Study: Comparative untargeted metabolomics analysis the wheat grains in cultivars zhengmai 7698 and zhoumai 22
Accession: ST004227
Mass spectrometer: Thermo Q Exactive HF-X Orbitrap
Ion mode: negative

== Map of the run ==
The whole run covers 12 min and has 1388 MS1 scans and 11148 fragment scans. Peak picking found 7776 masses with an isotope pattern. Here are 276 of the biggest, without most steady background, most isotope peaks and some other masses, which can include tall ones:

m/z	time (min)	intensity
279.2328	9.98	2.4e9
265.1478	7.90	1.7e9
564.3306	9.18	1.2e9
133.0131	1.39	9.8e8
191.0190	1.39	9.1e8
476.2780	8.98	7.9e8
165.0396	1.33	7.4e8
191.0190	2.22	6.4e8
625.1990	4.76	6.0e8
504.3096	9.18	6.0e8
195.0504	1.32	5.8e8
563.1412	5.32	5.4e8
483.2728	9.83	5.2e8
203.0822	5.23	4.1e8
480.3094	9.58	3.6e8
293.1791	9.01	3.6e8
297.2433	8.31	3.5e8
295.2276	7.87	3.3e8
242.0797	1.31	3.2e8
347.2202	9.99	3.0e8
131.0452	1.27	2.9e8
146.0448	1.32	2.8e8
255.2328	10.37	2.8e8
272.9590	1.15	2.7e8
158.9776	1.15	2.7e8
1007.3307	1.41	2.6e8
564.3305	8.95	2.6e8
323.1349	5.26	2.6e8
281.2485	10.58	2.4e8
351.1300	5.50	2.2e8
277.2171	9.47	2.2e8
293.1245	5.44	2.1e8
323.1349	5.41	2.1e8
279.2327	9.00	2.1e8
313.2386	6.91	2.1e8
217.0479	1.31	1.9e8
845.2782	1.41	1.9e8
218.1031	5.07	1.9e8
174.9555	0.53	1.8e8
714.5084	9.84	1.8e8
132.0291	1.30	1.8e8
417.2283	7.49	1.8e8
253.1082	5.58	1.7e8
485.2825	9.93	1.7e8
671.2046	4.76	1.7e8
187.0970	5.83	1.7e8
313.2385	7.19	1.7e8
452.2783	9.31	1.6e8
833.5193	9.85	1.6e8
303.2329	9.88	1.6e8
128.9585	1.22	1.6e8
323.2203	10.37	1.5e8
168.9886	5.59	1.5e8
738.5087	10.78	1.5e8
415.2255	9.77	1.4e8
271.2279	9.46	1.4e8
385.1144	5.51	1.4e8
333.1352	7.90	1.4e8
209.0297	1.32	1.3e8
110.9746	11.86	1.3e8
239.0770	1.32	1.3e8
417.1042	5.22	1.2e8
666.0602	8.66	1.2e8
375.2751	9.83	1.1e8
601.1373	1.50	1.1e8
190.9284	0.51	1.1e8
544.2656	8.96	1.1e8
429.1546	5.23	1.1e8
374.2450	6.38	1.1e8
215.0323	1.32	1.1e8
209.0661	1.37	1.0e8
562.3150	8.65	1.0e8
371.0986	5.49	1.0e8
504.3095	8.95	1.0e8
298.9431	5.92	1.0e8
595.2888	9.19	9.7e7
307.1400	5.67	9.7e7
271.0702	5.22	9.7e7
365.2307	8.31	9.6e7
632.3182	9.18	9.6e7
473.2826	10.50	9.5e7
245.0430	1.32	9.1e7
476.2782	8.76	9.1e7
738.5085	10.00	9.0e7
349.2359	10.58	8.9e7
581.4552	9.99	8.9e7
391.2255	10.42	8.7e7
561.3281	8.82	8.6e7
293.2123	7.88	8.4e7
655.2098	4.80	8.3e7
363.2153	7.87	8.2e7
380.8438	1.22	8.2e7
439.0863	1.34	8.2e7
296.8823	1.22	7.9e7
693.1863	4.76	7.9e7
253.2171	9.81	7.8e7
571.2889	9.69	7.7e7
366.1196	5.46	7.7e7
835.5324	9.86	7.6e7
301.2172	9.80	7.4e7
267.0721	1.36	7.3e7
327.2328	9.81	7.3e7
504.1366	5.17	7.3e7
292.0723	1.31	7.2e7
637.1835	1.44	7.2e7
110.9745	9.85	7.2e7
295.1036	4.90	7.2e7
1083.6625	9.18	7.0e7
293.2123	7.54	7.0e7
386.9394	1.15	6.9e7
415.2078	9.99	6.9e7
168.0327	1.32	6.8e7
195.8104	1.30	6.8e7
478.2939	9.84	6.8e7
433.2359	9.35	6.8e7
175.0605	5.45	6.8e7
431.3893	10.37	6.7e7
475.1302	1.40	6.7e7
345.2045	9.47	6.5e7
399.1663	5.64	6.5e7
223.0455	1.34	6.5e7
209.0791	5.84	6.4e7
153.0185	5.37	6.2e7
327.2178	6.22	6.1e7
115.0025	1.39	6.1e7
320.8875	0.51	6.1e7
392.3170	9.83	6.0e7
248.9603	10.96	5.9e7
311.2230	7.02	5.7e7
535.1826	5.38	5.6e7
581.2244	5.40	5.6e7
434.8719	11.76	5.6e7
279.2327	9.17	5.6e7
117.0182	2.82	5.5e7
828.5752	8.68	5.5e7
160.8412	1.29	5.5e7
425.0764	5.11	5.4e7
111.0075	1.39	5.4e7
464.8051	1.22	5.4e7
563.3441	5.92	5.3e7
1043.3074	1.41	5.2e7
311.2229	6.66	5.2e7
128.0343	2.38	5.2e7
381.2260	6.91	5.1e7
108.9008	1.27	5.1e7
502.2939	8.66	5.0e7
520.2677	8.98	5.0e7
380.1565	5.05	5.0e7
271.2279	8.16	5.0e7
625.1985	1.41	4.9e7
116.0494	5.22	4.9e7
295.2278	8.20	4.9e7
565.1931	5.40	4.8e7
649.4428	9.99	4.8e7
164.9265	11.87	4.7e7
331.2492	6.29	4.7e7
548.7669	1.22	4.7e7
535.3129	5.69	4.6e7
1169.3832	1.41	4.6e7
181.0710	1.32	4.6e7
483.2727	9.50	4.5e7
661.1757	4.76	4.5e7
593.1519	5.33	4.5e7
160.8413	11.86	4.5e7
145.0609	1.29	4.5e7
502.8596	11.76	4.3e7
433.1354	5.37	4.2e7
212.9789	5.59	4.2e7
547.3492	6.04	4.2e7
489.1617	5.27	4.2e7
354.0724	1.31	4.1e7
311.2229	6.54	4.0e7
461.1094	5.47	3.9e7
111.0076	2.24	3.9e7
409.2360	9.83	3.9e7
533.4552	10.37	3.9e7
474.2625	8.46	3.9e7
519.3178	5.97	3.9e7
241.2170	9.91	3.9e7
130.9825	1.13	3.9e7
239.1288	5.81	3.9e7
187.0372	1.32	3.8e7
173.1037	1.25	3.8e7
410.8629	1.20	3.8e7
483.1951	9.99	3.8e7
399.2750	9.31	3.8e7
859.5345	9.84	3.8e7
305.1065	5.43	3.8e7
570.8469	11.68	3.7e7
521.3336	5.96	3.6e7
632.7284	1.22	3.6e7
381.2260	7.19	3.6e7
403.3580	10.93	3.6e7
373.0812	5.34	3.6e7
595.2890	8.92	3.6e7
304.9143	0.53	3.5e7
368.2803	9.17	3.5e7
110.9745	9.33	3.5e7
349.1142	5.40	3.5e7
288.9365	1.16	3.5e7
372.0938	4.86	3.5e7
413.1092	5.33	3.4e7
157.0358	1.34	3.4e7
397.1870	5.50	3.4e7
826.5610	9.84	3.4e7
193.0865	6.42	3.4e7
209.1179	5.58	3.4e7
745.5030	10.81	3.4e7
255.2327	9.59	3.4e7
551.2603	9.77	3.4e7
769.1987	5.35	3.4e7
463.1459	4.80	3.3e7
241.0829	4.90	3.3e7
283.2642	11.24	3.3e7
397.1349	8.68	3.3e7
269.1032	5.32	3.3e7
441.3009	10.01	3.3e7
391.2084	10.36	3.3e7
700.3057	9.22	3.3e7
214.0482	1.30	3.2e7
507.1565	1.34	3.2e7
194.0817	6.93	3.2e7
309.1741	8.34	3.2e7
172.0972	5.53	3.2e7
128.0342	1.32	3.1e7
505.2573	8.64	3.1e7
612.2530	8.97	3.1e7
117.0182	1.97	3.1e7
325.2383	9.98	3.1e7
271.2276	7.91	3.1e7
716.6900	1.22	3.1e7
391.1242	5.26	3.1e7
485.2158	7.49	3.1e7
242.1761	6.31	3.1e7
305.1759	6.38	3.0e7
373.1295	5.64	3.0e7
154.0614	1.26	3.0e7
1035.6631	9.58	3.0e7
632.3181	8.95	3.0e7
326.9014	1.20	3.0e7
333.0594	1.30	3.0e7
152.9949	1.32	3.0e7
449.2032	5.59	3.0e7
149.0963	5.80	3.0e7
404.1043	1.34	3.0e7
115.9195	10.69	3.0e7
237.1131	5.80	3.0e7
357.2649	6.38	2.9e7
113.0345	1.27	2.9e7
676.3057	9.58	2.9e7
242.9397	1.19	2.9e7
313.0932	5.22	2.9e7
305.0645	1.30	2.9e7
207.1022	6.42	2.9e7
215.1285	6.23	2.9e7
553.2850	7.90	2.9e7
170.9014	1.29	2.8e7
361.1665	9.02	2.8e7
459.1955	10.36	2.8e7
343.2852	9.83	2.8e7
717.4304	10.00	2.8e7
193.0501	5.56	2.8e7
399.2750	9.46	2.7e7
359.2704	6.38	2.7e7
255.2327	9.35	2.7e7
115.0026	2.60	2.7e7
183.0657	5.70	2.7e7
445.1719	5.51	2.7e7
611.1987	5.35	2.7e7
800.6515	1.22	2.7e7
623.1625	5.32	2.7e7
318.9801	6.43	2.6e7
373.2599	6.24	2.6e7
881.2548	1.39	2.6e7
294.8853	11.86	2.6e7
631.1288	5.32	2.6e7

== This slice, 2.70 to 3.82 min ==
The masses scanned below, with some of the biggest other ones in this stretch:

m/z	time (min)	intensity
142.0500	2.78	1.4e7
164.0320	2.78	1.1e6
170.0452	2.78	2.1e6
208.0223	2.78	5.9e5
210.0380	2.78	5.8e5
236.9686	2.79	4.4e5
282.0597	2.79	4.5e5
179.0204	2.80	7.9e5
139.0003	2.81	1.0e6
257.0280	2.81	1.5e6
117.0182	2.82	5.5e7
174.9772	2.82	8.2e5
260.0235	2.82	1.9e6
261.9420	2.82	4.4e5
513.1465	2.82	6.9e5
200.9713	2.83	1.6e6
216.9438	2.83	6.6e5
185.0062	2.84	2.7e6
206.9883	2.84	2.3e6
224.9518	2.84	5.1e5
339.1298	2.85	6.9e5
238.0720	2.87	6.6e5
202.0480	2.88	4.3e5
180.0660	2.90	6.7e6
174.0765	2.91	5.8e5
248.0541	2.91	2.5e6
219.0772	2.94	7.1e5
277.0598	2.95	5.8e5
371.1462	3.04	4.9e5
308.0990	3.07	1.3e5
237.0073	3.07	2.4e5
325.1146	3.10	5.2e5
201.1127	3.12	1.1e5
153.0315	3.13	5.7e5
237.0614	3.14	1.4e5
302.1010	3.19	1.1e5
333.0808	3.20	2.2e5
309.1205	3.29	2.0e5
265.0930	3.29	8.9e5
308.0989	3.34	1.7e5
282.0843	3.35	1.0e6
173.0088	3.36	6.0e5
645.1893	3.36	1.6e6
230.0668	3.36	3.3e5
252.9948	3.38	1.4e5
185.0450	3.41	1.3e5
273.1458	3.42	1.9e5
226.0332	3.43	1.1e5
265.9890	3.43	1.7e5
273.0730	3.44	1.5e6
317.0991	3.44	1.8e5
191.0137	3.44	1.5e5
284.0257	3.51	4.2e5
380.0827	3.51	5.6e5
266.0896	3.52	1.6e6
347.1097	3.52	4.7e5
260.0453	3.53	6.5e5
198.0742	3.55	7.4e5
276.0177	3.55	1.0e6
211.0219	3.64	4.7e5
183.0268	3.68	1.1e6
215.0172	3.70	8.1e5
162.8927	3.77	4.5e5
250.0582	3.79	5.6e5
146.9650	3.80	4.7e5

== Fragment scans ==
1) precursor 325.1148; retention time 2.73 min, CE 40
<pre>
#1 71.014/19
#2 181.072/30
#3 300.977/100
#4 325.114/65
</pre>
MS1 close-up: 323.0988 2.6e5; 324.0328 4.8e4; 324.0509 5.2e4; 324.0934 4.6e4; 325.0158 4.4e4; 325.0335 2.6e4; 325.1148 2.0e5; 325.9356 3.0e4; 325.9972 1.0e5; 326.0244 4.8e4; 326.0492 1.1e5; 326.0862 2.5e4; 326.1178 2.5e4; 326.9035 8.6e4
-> Tentative composition C12H21O10-. This scan alone may not settle the call.

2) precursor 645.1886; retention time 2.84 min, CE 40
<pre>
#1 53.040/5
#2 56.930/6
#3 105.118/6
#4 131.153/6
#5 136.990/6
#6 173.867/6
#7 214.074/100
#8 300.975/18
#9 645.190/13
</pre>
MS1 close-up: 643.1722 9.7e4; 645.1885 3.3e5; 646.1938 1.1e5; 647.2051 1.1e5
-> Best formula C32H33F3N2O7S as [M-H]-; not identified further.
Peaks:
  53.040 C4H5-
  136.990 C3H5O4S-
  214.074 C6H16NO5S-
  645.190 C32H32F3N2O7S- precursor

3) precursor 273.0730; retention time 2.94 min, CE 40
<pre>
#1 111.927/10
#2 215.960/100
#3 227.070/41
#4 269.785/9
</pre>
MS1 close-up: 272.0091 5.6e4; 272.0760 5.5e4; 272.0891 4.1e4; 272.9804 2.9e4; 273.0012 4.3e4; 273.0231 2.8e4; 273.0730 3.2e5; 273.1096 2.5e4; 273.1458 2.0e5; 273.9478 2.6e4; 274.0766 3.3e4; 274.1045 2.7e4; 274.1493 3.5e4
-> Tentative composition C10H13N2O7-. Some main peaks are unassigned, so the spectrum may be mixed. The spectrum may be mixed.

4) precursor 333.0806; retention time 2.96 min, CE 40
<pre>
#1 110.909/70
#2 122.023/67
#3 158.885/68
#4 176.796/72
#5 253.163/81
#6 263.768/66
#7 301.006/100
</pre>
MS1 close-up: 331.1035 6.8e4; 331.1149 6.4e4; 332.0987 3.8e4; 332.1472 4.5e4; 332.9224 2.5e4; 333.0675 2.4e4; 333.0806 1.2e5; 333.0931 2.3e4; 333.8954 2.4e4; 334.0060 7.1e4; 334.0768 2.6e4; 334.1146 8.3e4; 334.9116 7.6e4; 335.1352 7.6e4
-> Ion formula C11H18NaO10-; adduct and structure open. This ion alone may not settle the call. Some main peaks are unassigned, so the spectrum may be mixed.

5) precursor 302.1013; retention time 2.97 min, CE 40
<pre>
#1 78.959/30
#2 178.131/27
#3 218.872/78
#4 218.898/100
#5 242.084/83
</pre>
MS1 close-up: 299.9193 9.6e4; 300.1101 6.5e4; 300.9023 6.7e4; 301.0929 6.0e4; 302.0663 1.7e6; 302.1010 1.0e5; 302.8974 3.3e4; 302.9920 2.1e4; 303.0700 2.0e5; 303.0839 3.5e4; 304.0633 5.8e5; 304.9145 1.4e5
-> Tentative composition C9H21NO8P-. Some main peaks are unassigned, so the spectrum may be mixed. The spectrum may be mixed.

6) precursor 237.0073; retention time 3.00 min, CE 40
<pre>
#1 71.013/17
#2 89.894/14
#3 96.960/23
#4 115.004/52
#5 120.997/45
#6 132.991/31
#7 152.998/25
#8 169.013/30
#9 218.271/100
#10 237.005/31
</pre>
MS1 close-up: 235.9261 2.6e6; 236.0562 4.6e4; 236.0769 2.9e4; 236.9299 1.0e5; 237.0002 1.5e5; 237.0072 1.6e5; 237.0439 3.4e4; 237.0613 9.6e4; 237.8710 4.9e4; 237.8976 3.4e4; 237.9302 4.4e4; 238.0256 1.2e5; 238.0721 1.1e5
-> Ion formula C7H9O7S-; adduct and structure open. This scan alone may not settle the call. The spectrum may be mixed.

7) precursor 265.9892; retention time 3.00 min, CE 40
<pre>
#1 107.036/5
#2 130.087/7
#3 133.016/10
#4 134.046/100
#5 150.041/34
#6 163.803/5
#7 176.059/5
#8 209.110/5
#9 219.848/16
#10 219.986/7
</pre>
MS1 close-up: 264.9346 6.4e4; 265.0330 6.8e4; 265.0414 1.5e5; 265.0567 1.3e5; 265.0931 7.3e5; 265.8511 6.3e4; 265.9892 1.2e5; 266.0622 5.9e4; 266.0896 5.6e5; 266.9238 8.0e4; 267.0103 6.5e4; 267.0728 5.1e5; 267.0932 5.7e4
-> No confident formula. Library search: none. The spectrum may be mixed.

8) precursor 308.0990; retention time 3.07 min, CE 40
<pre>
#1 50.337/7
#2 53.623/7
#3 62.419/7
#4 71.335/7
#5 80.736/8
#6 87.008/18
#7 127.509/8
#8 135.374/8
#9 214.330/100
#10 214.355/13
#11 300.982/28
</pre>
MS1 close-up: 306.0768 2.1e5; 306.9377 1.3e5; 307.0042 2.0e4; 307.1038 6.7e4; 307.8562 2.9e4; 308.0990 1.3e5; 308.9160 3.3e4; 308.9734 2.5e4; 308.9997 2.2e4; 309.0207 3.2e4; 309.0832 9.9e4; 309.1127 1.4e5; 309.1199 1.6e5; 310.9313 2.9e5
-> Ion formula C11H18NO9-; adduct and structure open. Some main peaks are unassigned, so the spectrum may be mixed.

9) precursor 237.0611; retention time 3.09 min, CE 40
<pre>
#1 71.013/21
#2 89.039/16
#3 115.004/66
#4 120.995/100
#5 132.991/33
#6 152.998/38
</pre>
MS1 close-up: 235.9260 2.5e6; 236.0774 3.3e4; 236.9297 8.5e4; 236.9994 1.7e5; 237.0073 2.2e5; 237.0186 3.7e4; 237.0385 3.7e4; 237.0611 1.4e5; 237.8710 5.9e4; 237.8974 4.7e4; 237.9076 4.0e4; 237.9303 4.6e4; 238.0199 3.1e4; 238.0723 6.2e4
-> Tentative composition C8H13O8-. This ion alone may not settle the call. The spectrum may be mixed.

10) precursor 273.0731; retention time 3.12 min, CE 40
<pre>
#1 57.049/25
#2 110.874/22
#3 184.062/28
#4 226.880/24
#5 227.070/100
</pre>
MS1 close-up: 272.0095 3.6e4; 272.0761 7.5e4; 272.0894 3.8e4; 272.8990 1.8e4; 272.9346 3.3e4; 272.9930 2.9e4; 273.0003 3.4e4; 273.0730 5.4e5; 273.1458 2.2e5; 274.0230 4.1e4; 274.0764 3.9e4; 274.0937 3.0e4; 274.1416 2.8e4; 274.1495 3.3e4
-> Tentative composition C10H13N2O7-.

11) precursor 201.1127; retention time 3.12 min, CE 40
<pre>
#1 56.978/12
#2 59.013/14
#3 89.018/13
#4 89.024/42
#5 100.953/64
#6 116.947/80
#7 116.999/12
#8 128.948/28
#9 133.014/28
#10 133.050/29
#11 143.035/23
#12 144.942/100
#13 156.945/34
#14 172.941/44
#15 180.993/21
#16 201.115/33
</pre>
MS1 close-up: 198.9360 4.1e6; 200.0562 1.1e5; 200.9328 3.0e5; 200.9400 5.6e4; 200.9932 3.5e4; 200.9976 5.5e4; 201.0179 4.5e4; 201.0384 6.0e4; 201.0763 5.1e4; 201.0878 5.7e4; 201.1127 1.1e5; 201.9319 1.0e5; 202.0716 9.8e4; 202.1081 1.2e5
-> No confident formula. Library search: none. The spectrum may be mixed.

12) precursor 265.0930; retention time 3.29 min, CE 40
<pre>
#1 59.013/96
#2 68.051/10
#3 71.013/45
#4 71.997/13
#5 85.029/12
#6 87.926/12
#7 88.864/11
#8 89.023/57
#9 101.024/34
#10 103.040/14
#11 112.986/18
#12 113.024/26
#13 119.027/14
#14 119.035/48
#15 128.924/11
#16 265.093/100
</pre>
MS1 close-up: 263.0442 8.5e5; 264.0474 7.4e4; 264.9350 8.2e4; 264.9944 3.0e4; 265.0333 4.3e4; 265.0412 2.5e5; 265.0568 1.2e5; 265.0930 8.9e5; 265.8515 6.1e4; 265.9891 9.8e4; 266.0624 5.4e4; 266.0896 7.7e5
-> Ion C10H17O8-, likely [M-H]- of C10H18O8; structure open. Class: Organooxygen compounds.
Chance of each structure for C10H18O8 [M-H]-:
  CC(C)(OC1OC(CO)C(O)C(O)C1O)C(=O)O 0.12
  something else 0.88
Peaks:
  59.013 C2H3O2-
  71.013 C3H3O2-
  85.029 C4H5O2-
  89.023 C3H5O3-
  101.024 C4H5O3-
  103.040 C4H7O3-
  113.024 C5H5O3-
  265.093 C10H17O8- precursor

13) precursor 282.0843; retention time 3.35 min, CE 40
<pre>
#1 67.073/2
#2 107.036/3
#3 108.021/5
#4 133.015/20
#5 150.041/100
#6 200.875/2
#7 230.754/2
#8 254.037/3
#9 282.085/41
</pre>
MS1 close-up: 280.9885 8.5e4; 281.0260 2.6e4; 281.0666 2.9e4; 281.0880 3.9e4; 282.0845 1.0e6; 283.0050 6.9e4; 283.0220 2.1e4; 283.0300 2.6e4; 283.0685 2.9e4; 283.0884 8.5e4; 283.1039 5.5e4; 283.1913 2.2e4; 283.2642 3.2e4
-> Ion formula C10H12N5O5-; adduct and structure open.
Peaks:
  108.021 C4H2N3O-
  150.041 C5H4N5O-
  282.085 C10H12N5O5- precursor

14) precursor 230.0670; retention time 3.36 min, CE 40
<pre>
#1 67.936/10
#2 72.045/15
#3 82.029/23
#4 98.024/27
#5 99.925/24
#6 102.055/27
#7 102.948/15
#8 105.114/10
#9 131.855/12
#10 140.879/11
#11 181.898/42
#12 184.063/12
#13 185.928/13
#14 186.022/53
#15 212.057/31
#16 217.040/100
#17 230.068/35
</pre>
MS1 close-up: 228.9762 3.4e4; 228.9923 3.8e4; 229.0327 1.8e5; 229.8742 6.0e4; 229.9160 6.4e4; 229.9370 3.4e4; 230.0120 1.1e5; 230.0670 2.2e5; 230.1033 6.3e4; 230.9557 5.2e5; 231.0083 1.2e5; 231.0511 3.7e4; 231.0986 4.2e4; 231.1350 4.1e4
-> No confident formula. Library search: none. The spectrum may be mixed.

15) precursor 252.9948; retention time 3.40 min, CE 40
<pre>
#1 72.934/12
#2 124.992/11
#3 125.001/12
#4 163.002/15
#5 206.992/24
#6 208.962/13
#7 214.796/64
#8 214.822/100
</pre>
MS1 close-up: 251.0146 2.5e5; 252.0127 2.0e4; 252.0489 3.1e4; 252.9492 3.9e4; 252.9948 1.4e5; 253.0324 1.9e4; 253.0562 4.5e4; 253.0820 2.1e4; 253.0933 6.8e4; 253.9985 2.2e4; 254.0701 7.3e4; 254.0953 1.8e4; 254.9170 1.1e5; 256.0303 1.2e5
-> Likely inorganic or metal-containing ion. The spectrum may be mixed.

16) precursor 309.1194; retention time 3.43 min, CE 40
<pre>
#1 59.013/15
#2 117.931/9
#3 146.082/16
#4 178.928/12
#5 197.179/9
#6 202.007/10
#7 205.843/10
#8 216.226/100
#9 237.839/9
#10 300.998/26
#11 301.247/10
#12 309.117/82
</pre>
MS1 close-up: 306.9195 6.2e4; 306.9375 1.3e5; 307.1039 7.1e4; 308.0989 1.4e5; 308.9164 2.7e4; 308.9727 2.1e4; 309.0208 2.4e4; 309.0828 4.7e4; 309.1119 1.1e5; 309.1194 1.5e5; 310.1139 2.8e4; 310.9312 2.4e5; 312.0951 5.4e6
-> Tentative composition C12H21O9-. This scan alone may not settle the call. Some main peaks are unassigned, so the spectrum may be mixed. The spectrum may be mixed.

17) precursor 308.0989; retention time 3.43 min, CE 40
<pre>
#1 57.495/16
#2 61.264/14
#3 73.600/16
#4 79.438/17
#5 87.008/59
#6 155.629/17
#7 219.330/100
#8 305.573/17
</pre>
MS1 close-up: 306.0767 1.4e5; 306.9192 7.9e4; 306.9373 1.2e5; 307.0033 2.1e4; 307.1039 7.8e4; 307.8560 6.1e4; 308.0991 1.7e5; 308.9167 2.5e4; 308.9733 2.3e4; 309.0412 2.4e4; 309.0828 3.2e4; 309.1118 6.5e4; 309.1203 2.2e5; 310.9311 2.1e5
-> Tentative composition C11H18NO9-. This scan alone may not settle the call. Some main peaks are unassigned, so the spectrum may be mixed.

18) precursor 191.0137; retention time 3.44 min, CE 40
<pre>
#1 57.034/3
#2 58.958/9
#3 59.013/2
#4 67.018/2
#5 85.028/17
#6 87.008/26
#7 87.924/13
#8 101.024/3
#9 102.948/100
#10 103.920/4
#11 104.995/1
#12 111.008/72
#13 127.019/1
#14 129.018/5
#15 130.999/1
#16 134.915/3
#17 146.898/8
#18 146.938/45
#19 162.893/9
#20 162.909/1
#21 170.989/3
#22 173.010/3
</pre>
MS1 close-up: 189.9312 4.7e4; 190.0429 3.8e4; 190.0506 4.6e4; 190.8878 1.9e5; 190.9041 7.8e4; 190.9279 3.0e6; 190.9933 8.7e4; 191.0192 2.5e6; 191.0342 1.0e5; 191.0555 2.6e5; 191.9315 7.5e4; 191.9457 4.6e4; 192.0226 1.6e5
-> No confident formula. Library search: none. The spectrum may be mixed.

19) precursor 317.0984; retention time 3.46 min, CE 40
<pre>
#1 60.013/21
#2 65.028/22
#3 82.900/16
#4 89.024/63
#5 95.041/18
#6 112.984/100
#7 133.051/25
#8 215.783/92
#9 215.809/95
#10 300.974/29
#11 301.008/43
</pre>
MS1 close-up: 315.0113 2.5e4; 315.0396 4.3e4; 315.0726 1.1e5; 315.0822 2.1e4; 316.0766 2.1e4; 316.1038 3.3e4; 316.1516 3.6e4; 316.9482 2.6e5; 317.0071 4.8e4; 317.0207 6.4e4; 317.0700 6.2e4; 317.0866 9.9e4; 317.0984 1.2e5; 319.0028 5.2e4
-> No confident formula. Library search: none. The spectrum may be mixed.

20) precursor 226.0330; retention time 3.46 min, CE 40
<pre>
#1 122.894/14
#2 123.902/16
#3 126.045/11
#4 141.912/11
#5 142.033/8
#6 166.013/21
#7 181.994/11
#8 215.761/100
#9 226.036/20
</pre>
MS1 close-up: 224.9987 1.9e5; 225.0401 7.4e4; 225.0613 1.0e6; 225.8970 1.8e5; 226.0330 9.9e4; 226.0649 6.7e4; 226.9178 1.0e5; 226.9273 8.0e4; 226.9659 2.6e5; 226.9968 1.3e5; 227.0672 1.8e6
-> Likely inorganic or metal-containing ion. The spectrum may be mixed.

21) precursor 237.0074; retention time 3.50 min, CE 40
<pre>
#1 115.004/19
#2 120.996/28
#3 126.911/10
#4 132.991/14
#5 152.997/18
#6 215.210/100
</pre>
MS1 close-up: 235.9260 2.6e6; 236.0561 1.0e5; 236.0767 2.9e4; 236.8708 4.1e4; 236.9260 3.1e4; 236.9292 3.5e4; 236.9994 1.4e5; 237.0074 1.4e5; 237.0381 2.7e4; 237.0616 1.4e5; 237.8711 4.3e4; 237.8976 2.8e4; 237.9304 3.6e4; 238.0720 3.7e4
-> Ion formula C7H9O7S-; adduct and structure open. This scan alone may not settle the call. Some main peaks are unassigned, so the spectrum may be mixed. The spectrum may be mixed.

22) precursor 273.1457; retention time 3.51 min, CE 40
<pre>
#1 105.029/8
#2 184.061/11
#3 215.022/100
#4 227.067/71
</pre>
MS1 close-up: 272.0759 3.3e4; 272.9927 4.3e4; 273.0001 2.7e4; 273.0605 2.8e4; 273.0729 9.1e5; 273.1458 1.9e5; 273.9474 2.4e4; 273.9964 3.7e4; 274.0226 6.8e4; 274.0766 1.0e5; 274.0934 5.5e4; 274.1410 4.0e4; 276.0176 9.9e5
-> Tentative composition C12H21N2O5-. Some main peaks are unassigned, so the spectrum may be mixed. The spectrum may be mixed.

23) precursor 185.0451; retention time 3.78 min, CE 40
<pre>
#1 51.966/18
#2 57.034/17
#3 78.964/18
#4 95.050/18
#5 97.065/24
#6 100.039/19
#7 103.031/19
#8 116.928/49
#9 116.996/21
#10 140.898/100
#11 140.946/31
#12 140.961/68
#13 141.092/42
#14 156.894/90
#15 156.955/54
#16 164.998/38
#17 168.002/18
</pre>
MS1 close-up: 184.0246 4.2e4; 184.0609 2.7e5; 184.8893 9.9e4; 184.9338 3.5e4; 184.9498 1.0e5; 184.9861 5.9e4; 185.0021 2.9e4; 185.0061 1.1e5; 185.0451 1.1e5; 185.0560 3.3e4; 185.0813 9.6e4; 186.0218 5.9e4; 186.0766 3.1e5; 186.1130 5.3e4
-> No confident formula. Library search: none. The spectrum may be mixed.

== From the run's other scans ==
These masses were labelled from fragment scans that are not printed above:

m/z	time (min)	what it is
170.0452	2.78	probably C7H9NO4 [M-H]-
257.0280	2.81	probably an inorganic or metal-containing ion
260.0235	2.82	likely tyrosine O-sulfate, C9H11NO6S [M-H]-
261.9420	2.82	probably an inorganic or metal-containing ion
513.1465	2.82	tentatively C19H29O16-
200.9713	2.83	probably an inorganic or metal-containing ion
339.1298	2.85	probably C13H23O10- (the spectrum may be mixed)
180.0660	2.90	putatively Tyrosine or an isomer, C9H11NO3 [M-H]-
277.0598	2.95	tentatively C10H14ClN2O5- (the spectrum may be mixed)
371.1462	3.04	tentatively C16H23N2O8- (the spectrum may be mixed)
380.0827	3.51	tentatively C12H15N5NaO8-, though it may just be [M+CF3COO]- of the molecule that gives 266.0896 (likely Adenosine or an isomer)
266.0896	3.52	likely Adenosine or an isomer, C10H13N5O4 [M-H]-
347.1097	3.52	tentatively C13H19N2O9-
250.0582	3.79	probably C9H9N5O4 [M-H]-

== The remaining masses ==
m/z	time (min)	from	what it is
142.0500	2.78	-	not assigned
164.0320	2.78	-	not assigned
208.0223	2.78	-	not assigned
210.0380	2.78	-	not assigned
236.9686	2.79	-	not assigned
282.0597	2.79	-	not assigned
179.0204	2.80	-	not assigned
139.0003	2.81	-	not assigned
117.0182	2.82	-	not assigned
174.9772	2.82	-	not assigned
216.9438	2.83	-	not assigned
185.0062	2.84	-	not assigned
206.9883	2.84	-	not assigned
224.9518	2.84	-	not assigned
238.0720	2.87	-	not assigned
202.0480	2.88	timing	probably [M+Na-2H]- of the molecule that gives 180.0660 (putatively Tyrosine or an isomer)
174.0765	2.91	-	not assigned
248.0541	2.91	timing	probably [M-H+HCOONa]- of the molecule that gives 180.0660 (putatively Tyrosine or an isomer)
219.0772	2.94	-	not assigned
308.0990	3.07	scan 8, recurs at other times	probably C11H18NO9- (the spectrum may be mixed) (perhaps background, or a peak's tail)
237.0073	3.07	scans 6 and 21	probably C7H9O7S- (the spectrum may be mixed)
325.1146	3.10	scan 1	tentatively C12H21O10-
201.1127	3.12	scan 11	not assigned
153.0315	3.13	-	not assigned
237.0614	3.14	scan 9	tentatively C8H13O8- (the spectrum may be mixed)
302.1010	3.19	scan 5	tentatively C9H21NO8P- (the spectrum may be mixed)
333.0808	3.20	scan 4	probably C11H18NaO10- (the spectrum may be mixed)
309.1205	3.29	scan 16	tentatively C12H21O9- (the spectrum may be mixed)
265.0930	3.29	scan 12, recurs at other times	probably C10H18O8 [M-H]- (perhaps background, or a peak's tail)
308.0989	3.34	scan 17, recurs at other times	tentatively C11H18NO9- (the spectrum may be mixed) (perhaps background, or a peak's tail)
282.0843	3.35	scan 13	C10H12N5O5-
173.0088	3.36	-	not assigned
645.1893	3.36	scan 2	probably C32H33F3N2O7S [M-H]-
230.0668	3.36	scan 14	not assigned
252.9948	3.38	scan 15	probably an inorganic or metal-containing ion
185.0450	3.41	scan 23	not assigned
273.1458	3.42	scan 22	tentatively C12H21N2O5- (the spectrum may be mixed)
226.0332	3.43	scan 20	probably an inorganic or metal-containing ion
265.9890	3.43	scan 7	not assigned
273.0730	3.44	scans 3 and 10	tentatively C10H13N2O7- (the spectrum may be mixed)
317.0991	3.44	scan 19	not assigned
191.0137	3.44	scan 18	not assigned
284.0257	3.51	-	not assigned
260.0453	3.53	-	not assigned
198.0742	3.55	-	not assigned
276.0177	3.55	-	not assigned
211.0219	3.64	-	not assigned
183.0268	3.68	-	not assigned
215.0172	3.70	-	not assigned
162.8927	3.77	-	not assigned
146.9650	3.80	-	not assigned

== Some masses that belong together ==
- At 2.90 min, 3 masses probably come from one molecule, putatively Tyrosine or an isomer (C9H11NO3): 180.0660 [M-H]-, 202.0480 [M+Na-2H]- and 248.0541 [M-H+HCOONa]-.